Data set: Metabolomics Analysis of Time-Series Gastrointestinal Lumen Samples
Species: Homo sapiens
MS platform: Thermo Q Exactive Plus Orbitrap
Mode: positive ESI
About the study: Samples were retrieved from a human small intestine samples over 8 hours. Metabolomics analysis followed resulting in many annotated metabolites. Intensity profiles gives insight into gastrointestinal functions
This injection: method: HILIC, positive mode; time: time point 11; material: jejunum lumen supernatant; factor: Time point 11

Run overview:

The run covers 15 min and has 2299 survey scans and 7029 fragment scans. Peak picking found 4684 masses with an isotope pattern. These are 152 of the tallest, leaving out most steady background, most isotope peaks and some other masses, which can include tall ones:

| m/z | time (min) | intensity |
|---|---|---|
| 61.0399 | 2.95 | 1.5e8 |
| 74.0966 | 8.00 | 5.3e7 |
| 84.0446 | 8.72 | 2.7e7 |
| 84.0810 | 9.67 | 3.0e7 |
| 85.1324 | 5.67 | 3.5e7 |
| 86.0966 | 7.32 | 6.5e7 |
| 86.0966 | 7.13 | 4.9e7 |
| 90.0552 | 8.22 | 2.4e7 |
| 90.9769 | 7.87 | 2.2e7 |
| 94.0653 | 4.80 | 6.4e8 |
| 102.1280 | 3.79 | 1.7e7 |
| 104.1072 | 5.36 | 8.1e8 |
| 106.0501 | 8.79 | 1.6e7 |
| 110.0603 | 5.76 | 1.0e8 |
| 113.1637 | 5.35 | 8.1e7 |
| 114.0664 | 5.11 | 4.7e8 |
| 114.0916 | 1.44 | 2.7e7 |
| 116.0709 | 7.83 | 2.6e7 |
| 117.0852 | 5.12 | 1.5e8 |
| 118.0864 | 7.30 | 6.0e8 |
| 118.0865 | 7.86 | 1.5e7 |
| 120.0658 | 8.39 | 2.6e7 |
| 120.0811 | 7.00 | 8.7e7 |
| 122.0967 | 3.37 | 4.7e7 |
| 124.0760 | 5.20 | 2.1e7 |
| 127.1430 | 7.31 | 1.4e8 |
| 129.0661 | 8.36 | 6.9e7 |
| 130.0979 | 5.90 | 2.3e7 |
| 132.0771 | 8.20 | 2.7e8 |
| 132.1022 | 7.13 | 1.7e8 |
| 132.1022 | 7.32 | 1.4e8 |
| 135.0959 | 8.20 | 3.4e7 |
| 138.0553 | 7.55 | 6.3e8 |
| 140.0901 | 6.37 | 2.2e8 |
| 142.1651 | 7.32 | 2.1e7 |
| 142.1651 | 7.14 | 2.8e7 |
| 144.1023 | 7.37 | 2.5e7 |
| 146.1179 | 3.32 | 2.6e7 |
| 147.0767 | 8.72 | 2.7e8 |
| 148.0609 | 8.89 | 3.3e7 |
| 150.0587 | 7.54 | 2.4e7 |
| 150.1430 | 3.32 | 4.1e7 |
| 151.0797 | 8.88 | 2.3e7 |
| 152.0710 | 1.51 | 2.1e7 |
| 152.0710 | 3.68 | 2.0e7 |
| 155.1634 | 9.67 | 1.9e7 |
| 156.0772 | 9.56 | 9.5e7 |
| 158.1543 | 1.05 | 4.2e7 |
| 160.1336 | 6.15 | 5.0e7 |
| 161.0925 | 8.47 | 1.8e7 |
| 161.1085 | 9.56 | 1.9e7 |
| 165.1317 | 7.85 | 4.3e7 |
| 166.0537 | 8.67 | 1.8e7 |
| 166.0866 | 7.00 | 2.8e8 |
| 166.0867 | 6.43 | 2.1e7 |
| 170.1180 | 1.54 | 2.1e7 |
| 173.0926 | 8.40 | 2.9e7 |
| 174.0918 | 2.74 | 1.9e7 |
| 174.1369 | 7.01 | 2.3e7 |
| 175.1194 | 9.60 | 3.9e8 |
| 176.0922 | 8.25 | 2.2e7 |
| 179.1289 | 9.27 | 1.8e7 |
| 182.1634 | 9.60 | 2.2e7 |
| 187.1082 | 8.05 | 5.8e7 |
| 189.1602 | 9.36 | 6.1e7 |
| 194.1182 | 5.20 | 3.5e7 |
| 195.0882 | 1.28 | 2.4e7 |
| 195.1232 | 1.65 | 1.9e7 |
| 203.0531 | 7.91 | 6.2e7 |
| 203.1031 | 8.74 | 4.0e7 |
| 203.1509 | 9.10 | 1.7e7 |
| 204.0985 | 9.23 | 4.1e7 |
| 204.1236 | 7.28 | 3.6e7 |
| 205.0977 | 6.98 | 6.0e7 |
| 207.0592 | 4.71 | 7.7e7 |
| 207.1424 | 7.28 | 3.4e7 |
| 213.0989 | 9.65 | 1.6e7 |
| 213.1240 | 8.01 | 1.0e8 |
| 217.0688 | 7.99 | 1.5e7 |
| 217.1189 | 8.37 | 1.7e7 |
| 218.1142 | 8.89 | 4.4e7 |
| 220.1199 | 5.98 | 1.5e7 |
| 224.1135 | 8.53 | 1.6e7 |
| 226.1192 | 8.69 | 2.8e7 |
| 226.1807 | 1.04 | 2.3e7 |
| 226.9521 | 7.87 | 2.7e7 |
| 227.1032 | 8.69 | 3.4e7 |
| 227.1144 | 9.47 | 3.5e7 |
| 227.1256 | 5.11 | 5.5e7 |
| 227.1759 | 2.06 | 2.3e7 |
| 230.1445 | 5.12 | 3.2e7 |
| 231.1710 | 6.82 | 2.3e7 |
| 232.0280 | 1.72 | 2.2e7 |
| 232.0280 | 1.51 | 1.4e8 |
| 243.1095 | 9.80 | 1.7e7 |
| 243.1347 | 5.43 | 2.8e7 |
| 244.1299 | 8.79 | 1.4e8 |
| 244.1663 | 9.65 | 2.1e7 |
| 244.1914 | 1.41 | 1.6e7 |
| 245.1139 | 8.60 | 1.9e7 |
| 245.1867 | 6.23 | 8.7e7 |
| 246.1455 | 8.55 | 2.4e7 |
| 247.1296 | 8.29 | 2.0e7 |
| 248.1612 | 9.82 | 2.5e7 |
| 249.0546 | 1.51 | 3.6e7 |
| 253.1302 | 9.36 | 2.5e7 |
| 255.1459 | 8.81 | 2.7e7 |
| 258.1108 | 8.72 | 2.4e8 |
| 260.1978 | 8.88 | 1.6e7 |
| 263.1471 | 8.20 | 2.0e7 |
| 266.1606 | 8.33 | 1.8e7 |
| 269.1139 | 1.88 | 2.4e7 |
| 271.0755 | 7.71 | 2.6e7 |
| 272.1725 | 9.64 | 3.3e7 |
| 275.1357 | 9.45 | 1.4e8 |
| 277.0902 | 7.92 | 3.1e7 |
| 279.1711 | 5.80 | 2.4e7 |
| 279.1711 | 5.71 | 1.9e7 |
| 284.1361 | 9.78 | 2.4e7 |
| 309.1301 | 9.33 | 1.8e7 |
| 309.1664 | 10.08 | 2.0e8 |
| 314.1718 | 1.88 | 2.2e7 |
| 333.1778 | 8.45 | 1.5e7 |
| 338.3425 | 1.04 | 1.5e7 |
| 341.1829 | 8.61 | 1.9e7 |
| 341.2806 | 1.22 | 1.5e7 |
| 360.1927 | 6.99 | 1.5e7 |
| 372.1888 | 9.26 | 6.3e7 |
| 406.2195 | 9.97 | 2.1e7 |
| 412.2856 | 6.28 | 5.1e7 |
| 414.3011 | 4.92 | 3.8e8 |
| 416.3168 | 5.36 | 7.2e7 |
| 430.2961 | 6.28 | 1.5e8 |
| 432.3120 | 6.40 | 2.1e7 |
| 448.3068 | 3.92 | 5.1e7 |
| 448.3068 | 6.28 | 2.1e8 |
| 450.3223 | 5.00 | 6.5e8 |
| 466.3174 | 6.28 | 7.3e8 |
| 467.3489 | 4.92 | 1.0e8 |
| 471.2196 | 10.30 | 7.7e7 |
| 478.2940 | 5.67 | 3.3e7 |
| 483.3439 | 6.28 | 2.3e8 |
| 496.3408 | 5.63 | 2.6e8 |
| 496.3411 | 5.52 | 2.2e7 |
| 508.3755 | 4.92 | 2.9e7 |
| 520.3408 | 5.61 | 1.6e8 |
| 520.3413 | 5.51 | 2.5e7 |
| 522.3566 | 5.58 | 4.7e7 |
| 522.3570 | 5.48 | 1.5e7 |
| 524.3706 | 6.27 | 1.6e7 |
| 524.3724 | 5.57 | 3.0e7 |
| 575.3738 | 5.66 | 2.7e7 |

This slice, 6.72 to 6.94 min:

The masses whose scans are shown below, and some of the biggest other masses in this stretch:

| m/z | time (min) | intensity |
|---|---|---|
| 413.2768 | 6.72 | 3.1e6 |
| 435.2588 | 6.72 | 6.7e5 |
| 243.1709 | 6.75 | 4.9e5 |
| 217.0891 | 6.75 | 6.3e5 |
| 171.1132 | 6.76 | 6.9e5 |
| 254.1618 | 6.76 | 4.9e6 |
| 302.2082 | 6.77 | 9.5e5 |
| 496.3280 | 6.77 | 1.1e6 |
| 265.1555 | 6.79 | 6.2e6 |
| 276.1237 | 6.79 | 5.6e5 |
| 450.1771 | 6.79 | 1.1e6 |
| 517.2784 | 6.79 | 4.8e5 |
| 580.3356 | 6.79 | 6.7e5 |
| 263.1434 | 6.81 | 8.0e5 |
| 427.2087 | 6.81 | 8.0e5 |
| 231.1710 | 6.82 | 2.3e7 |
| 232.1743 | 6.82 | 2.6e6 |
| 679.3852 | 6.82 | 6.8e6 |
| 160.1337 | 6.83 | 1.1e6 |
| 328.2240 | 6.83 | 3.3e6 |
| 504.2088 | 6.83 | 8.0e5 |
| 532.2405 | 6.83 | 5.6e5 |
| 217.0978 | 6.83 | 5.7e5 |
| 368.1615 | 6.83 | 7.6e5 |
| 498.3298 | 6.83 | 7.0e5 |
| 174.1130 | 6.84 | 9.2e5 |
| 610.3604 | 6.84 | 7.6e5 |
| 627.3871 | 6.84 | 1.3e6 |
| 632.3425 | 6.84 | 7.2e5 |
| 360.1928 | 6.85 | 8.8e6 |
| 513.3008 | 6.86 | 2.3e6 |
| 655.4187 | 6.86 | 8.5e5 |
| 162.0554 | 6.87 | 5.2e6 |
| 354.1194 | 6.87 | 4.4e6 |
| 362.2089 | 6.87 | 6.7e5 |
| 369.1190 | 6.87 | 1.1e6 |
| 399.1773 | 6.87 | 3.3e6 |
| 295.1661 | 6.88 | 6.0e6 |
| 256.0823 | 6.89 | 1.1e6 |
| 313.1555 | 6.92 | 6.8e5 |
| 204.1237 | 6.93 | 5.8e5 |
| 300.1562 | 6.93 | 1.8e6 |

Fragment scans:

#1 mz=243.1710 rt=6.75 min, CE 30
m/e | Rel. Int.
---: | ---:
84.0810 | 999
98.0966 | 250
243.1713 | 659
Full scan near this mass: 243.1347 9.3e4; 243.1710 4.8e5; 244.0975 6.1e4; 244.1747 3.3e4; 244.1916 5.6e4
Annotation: Ion C12H23N2O3+, likely [M+H]+ of C12H22N2O3; structure open. Estimated probability 0.97.
Peak formulas, by exact mass: 243.1713 precursor; 98.0966 C6H12N+; 84.0810 C5H10N+

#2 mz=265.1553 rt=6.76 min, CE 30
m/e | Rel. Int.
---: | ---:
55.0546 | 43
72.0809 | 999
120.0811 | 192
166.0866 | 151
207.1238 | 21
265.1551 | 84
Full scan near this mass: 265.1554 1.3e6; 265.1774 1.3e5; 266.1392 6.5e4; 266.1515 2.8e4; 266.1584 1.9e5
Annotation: [M+H]+, C14H20N2O3, CC(C)C(N)C(=O)NC(Cc1ccccc1)C(=O)O, Valylphenylalanine [level 2] Isomers are not excluded.
Peak formulas, by exact mass: 265.1551 precursor; 166.0866 C9H12NO2+; 120.0811 C8H10N+ phenylalanine immonium; 72.0809 C4H10N+ valine immonium; 55.0546 C4H7+

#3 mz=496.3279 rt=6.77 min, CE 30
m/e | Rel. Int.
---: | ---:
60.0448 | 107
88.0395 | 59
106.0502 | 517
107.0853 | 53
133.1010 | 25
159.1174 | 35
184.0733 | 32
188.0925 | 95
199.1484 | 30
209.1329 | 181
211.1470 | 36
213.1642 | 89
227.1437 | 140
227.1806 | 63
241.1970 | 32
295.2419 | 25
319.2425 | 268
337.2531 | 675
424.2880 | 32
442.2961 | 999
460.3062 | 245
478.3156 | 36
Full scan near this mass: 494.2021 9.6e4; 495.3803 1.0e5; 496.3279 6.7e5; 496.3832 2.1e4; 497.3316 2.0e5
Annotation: C27H45NO7, seen as [M+H]+. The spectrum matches Ser-CA, CC(CCC(=O)NC(CO)C(=O)O)C1CCC2C3C(O)CC4CC(O)CCC4(C)C3CC(O)C12C (MSI level 2).
Peak formulas, by exact mass: 460.3062 C27H42NO5+; 442.2961 C27H40NO4+; 337.2531 C24H33O+; 319.2425 C24H31+; 227.1806 C17H23+; 227.1437 C16H19O+; 213.1642 C16H21+; 209.1329 C16H17+; 199.1484 C15H19+; 188.0925 C8H14NO4+; 159.1174 C12H15+; 133.1010 C10H13+; 107.0853 C8H11+; 106.0502 C3H8NO3+; 88.0395 C3H6NO2+

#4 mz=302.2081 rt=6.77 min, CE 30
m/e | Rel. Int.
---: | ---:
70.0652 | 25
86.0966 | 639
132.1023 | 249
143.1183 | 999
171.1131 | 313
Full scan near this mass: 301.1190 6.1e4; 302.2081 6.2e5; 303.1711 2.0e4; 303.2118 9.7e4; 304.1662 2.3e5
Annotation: Ion C14H28N3O4+, likely [M+H]+ of C14H27N3O4; structure open. Estimated probability 0.98.
Peak formulas, by exact mass: 171.1131 C8H15N2O2+; 143.1183 C7H15N2O+; 132.1023 C6H14NO2+; 86.0966 C5H12N+
Candidates for C14H27N3O4 [M+H]+, with the chance of each: 17% Gly-Ile-Ile, CCC(C)C(NC(=O)C(NC(=O)CN)C(C)CC)C(=O)O; 5% Gly-Leu-Ile, CCC(C)C(NC(=O)C(CC(C)C)NC(=O)CN)C(=O)O; 4% Gly-Ile-Leu, CCC(C)C(NC(=O)CN)C(=O)NC(CC(C)C)C(=O)O; 74% not listed

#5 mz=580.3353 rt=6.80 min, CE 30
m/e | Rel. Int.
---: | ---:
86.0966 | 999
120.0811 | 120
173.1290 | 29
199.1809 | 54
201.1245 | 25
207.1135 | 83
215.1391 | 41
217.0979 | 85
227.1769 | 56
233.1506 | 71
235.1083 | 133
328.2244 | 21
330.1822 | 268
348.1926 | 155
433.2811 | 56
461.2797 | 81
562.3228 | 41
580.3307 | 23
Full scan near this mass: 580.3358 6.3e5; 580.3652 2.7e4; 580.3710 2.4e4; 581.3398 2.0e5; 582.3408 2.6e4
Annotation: Ion C28H46N5O8+, likely [M+H]+ of C28H45N5O8; structure open. Estimated probability 0.99.
Peak formulas, by exact mass: 580.3307 precursor; 348.1926 C18H26N3O4+; 330.1822 C18H24N3O3+; 235.1083 C12H15N2O3+; 233.1506 C10H21N2O4+; 227.1769 C12H23N2O2+; 217.0979 C12H13N2O2+; 215.1391 C10H19N2O3+; 207.1135 C11H15N2O2+; 199.1809 C11H23N2O+; 120.0811 C8H10N+; 86.0966 C5H12N+

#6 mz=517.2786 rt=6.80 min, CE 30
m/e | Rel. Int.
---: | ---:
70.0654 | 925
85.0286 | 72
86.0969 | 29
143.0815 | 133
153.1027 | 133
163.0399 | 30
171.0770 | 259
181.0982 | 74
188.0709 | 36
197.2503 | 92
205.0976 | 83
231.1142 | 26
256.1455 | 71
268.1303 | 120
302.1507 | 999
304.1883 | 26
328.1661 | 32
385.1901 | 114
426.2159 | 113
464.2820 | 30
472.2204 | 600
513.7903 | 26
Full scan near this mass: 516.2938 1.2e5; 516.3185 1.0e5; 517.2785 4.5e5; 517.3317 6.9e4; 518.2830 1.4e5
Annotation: Neutral losses: C2H7N to 472.2204, C3H9NO2 to 426.2159. Fragments with one fitting formula: 171.0770 C7H11N2O3+, 153.1027 C8H13N2O+, 143.0815 C6H11N2O2+, 85.0286 C4H5O2+, 70.0654 C4H8N+. Ranked ion formulas (unconfirmed): C25H37N6O6+, score 0.18. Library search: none.

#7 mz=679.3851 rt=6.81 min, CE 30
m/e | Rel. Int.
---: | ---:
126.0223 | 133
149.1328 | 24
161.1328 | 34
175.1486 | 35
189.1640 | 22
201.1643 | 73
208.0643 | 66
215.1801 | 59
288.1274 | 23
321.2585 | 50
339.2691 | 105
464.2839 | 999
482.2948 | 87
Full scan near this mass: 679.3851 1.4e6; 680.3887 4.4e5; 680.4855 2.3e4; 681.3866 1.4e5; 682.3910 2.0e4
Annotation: Ion C32H59N2O11S+, likely [M+NH4]+ of C32H55NO11S; structure open.

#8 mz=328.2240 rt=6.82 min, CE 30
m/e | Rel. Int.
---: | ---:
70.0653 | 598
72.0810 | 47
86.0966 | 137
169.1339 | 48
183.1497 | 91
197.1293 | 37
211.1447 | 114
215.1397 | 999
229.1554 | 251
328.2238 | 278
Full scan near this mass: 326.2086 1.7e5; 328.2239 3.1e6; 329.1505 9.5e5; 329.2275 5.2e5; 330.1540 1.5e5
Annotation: Ion C16H30N3O4+, likely [M+H]+ of C16H29N3O4; structure open. Estimated probability 0.99.
Peak formulas, by exact mass: 328.2238 precursor; 229.1554 C11H21N2O3+; 215.1397 C10H19N2O3+; 211.1447 C11H19N2O2+; 183.1497 C10H19N2O+; 169.1339 C9H17N2O+; 86.0966 C5H12N+; 72.0810 C4H10N+; 70.0653 C4H8N+
Candidates for C16H29N3O4 [M+H]+, with the chance of each: 28% Ile-Pro-Val, CCC(C)C(N)C(=O)N1CCCC1C(=O)NC(C(=O)O)C(C)C; 10% Leu-Pro-Val, CC(C)CC(N)C(=O)N1CCCC1C(=O)NC(C(=O)O)C(C)C; 3% CCC(C)C(NC(=O)C1CCCN1C(=O)C(N)C(C)C)C(=O)O; 59% not listed

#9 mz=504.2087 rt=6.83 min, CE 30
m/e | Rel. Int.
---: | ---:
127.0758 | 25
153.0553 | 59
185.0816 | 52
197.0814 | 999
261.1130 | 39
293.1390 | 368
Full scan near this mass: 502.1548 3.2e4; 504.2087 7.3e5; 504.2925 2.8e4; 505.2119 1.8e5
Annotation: Ion C22H34NO12+, likely [M+NH4]+ of C22H30O12; structure open. Estimated probability 0.98.
Peak formulas, by exact mass: 293.1390 C16H21O5+; 197.0814 C10H13O4+; 185.0816 C9H13O4+; 153.0553 C8H9O3+

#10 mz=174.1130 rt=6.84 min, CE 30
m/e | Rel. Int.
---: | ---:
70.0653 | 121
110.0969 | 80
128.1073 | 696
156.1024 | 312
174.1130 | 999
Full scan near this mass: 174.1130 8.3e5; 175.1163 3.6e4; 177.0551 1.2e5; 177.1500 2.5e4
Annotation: Ion C8H16NO3+, likely [M+H]+ of C8H15NO3; structure open. Estimated probability 0.91.
Peak formulas, by exact mass: 174.1130 precursor; 156.1024 C8H14NO2+; 128.1073 C7H14NO+; 110.0969 C7H12N+; 70.0653 C4H8N+

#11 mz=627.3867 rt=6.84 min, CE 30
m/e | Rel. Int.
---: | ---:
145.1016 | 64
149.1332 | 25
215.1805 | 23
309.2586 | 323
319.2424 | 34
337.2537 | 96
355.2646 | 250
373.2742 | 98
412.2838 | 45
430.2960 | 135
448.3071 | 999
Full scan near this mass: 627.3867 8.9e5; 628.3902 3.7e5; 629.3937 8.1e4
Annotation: Ion C32H55N2O10+, likely [M+NH4]+ of C32H51NO10; structure open. Estimated probability 0.99.
Peak formulas, by exact mass: 448.3071 C26H42NO5+; 430.2960 C26H40NO4+; 373.2742 C24H37O3+; 355.2646 C24H35O2+; 337.2537 C24H33O+; 309.2586 C23H33+; 145.1016 C11H13+
Candidates for C32H51NO10 [M+NH4]+, with the chance of each: 14% CC(CCC(=O)NCC(=O)O)C1CCC2C3CCC4CC(OC5OC(CO)C(O)C(O)C5O)CCC4(C)C3CC(=O)C12C (in silico); 6% CC(CCC(=O)NCC(=O)OC1OC(CO)C(O)C(O)C1O)C1CCC2C3CCC4CC(O)CCC4(C)C3CC(=O)C12C (in silico); 80% not listed

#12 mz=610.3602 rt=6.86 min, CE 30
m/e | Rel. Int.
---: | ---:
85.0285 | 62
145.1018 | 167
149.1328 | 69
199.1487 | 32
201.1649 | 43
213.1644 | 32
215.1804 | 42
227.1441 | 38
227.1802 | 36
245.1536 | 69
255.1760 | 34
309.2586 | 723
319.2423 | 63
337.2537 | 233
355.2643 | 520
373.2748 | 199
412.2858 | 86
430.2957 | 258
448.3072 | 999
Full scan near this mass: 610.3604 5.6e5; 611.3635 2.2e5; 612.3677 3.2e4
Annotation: Elutes with scan 11, and the two masses fit one molecule, C32H51NO10, as [M+NH4]+ there and [M+H]+ here. So this ion is probably C32H52NO10+.
Peak formulas, by exact mass: 448.3072 C26H42NO5+; 430.2957 C26H40NO4+; 412.2858 C26H38NO3+; 373.2748 C24H37O3+; 355.2643 C24H35O2+; 337.2537 C24H33O+; 319.2423 C24H31+; 309.2586 C23H33+; 245.1536 C16H21O2+; 215.1804 C16H23+; 201.1649 C15H21+; 149.1328 C11H17+; 145.1018 C11H13+; 85.0285 C4H5O2+
Candidates for C32H51NO10 [M+H]+, with the chance of each: 17% CC(CCC(=O)NCC(=O)O)C1CCC2C3CCC4CC(OC5OC(CO)C(O)C(O)C5O)CCC4(C)C3CC(=O)C12C (in silico); 7% CC(CCC(=O)NCC(=O)OC1OC(CO)C(O)C(O)C1O)C1CCC2C3CCC4CC(O)CCC4(C)C3CC(=O)C12C (in silico); 76% not listed

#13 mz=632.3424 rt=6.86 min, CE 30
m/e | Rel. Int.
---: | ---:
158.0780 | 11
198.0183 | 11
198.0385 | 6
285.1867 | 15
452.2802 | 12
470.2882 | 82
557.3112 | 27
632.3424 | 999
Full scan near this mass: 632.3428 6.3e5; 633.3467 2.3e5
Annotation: Elutes with scan 11, and the two masses fit one molecule, C32H51NO10, as [M+NH4]+ there and [M+Na]+ here. That would make the ion C32H51NNaO10+.
Peak formulas, by exact mass: 632.3424 precursor; 470.2882 C26H41NNaO5+; 198.0385 C6H9NNaO5+

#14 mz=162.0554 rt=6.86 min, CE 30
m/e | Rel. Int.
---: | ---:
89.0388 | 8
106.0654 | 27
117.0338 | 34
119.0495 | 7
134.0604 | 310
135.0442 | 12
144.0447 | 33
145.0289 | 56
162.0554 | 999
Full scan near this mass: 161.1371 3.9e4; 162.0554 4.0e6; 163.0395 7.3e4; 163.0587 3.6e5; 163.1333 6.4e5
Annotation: Composition C9H8NO2+; not identified further. May be an in-source fragment. Estimated probability 0.99.
Peak formulas, by exact mass: 162.0554 precursor; 145.0289 C9H5O2+; 144.0447 C9H6NO+; 134.0604 C8H8NO+; 117.0338 C8H5O+; 106.0654 C7H8N+

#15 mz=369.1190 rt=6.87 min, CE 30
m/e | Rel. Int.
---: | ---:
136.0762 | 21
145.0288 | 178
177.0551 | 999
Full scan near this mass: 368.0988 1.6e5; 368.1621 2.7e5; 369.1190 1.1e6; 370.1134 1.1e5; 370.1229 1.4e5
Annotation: Likely 3-O-Feruloylquinic acid, COc1cc(C=CC(=O)OC2CC(O)(C(=O)O)CC(O)C2O)ccc1O or a close isomer (C17H20O9, [M+H]+). Estimated probability 0.78.
Peak formulas, by exact mass: 177.0551 C10H9O3+; 145.0288 C9H5O2+
Candidates for C17H20O9 [M+H]+, with the chance of each: 21% 3-O-Feruloylquinic acid, COc1cc(C=CC(=O)OC2CC(O)(C(=O)O)CC(O)C2O)ccc1O; 79% not listed

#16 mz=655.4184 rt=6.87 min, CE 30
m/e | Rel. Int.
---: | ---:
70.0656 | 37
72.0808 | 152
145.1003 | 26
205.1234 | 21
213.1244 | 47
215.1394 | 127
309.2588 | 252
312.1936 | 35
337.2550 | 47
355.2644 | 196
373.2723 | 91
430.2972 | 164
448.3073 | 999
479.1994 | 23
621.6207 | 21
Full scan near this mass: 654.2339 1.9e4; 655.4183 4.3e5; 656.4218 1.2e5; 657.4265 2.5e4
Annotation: Ranked ion formulas (unconfirmed): C34H59N2O10+, score 0.67. Under C34H59N2O10+: peaks explained: 448.3073 C26H42NO5+, 430.2972 C26H40NO4+, 355.2644 C24H35O2+, 309.2588 C23H33+, 215.1394 C10H19N2O3+, 213.1244 C10H17N2O3+, 72.0808 C4H10N+. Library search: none.

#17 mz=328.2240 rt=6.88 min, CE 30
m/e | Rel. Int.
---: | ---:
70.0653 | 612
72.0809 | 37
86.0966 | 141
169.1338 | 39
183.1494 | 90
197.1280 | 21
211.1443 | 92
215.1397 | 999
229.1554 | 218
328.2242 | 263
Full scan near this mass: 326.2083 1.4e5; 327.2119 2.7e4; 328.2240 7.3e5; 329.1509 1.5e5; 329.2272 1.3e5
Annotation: Ion C16H30N3O4+, likely [M+H]+ of C16H29N3O4; structure open. Estimated probability 0.99.
Peak formulas, by exact mass: 328.2242 precursor; 229.1554 C11H21N2O3+; 215.1397 C10H19N2O3+; 211.1443 C11H19N2O2+; 183.1494 C10H19N2O+; 86.0966 C5H12N+; 70.0653 C4H8N+
Candidates for C16H29N3O4 [M+H]+, with the chance of each: 28% Ile-Pro-Val, CCC(C)C(N)C(=O)N1CCCC1C(=O)NC(C(=O)O)C(C)C; 10% Leu-Pro-Val, CC(C)CC(N)C(=O)N1CCCC1C(=O)NC(C(=O)O)C(C)C; 3% CCC(C)C(NC(=O)C1CCCN1C(=O)C(N)C(C)C)C(=O)O; 59% not listed

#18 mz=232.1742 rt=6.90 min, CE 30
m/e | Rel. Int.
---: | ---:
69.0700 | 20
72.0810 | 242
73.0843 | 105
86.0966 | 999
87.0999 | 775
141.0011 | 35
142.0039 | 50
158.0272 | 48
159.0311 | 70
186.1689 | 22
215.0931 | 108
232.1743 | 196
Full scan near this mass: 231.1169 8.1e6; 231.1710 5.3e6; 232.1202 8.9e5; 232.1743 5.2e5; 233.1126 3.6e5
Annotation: Fragments with one fitting formula: 86.0966 C5H12N+, 72.0810 C4H10N+. No formula scored well. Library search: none. The spectrum may be mixed.

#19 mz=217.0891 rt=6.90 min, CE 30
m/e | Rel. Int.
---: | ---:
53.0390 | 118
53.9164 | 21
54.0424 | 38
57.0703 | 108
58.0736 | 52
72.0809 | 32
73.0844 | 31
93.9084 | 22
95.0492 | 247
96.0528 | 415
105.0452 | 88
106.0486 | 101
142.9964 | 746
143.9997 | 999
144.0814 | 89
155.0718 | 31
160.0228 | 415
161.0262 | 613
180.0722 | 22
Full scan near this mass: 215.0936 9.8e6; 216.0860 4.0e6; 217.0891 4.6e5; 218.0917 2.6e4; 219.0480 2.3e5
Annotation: Reads as magnesium adduct ion (MgC4H16N3O4Na+). Estimated probability 0.55.

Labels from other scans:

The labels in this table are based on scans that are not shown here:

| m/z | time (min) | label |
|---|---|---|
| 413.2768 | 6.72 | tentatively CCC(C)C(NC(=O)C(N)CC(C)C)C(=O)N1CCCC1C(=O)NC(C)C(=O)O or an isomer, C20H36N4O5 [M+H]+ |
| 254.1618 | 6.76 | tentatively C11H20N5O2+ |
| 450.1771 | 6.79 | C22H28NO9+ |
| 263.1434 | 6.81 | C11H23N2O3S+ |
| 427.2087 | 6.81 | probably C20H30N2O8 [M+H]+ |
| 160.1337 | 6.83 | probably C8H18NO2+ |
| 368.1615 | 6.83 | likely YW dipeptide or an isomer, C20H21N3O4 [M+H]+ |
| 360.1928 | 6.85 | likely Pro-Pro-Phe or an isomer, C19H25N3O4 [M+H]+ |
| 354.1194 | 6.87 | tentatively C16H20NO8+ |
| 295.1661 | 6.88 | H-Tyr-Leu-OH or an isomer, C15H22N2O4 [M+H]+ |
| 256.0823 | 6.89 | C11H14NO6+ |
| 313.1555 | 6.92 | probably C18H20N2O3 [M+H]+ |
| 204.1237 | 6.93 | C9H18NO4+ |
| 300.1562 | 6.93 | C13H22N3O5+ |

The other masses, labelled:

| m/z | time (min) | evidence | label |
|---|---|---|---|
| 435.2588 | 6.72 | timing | probably [M+Na]+ of the molecule that gives 413.2768 (C20H36N4O5) |
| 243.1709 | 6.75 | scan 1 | probably C12H22N2O3 [M+H]+ |
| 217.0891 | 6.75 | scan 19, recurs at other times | probably a magnesium adduct ion (perhaps background, or a peak's tail) |
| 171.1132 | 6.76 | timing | probably an in-source fragment of the molecule that gives 302.2082 (C14H27N3O4) |
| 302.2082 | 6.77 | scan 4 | probably C14H27N3O4 [M+H]+ |
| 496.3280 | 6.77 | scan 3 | putatively Ser-CA, C27H45NO7 [M+H]+ |
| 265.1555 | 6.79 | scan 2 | putatively Valylphenylalanine, C14H20N2O3 [M+H]+ |
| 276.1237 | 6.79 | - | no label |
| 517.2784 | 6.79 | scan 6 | no label |
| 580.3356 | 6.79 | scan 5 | probably C28H45N5O8 [M+H]+ |
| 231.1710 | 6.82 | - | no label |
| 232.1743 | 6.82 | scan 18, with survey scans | probably an isotope peak of 231.1710 |
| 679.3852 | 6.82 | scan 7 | probably C32H55NO11S [M+NH4]+ |
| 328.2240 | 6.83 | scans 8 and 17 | probably C16H29N3O4 [M+H]+ |
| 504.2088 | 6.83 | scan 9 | probably C22H30O12 [M+NH4]+ |
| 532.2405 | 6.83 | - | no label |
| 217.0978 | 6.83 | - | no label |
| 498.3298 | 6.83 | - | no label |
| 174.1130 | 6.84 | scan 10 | probably C8H15NO3 [M+H]+ |
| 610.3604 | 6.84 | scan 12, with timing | probably [M+H]+ of the molecule that gives 627.3871 (C32H51NO10) |
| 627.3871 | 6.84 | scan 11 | probably C32H51NO10 [M+NH4]+ |
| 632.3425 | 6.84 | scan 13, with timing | probably [M+Na]+ of the molecule that gives 627.3871 (C32H51NO10) |
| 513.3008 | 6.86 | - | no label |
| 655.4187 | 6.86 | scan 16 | no label |
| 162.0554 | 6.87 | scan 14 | C9H8NO2+ |
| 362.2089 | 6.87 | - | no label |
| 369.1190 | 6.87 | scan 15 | likely 3-O-Feruloylquinic acid or an isomer, C17H20O9 [M+H]+ |
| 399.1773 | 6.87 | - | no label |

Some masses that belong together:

- At 6.72 min, 2 masses probably come from one molecule, tentatively CCC(C)C(NC(=O)C(N)CC(C)C)C(=O)N1CCCC1C(=O)NC(C)C(=O)O or an isomer (C20H36N4O5): 413.2768 [M+H]+ and 435.2588 [M+Na]+.
- At 6.77 min, 2 masses probably come from one molecule, C14H27N3O4: 302.2082 [M+H]+ and 171.1132 fragment.
- At 6.84 min, 3 masses probably come from one molecule, C32H51NO10: 627.3871 [M+NH4]+, 610.3604 [M+H]+ and 632.3425 [M+Na]+.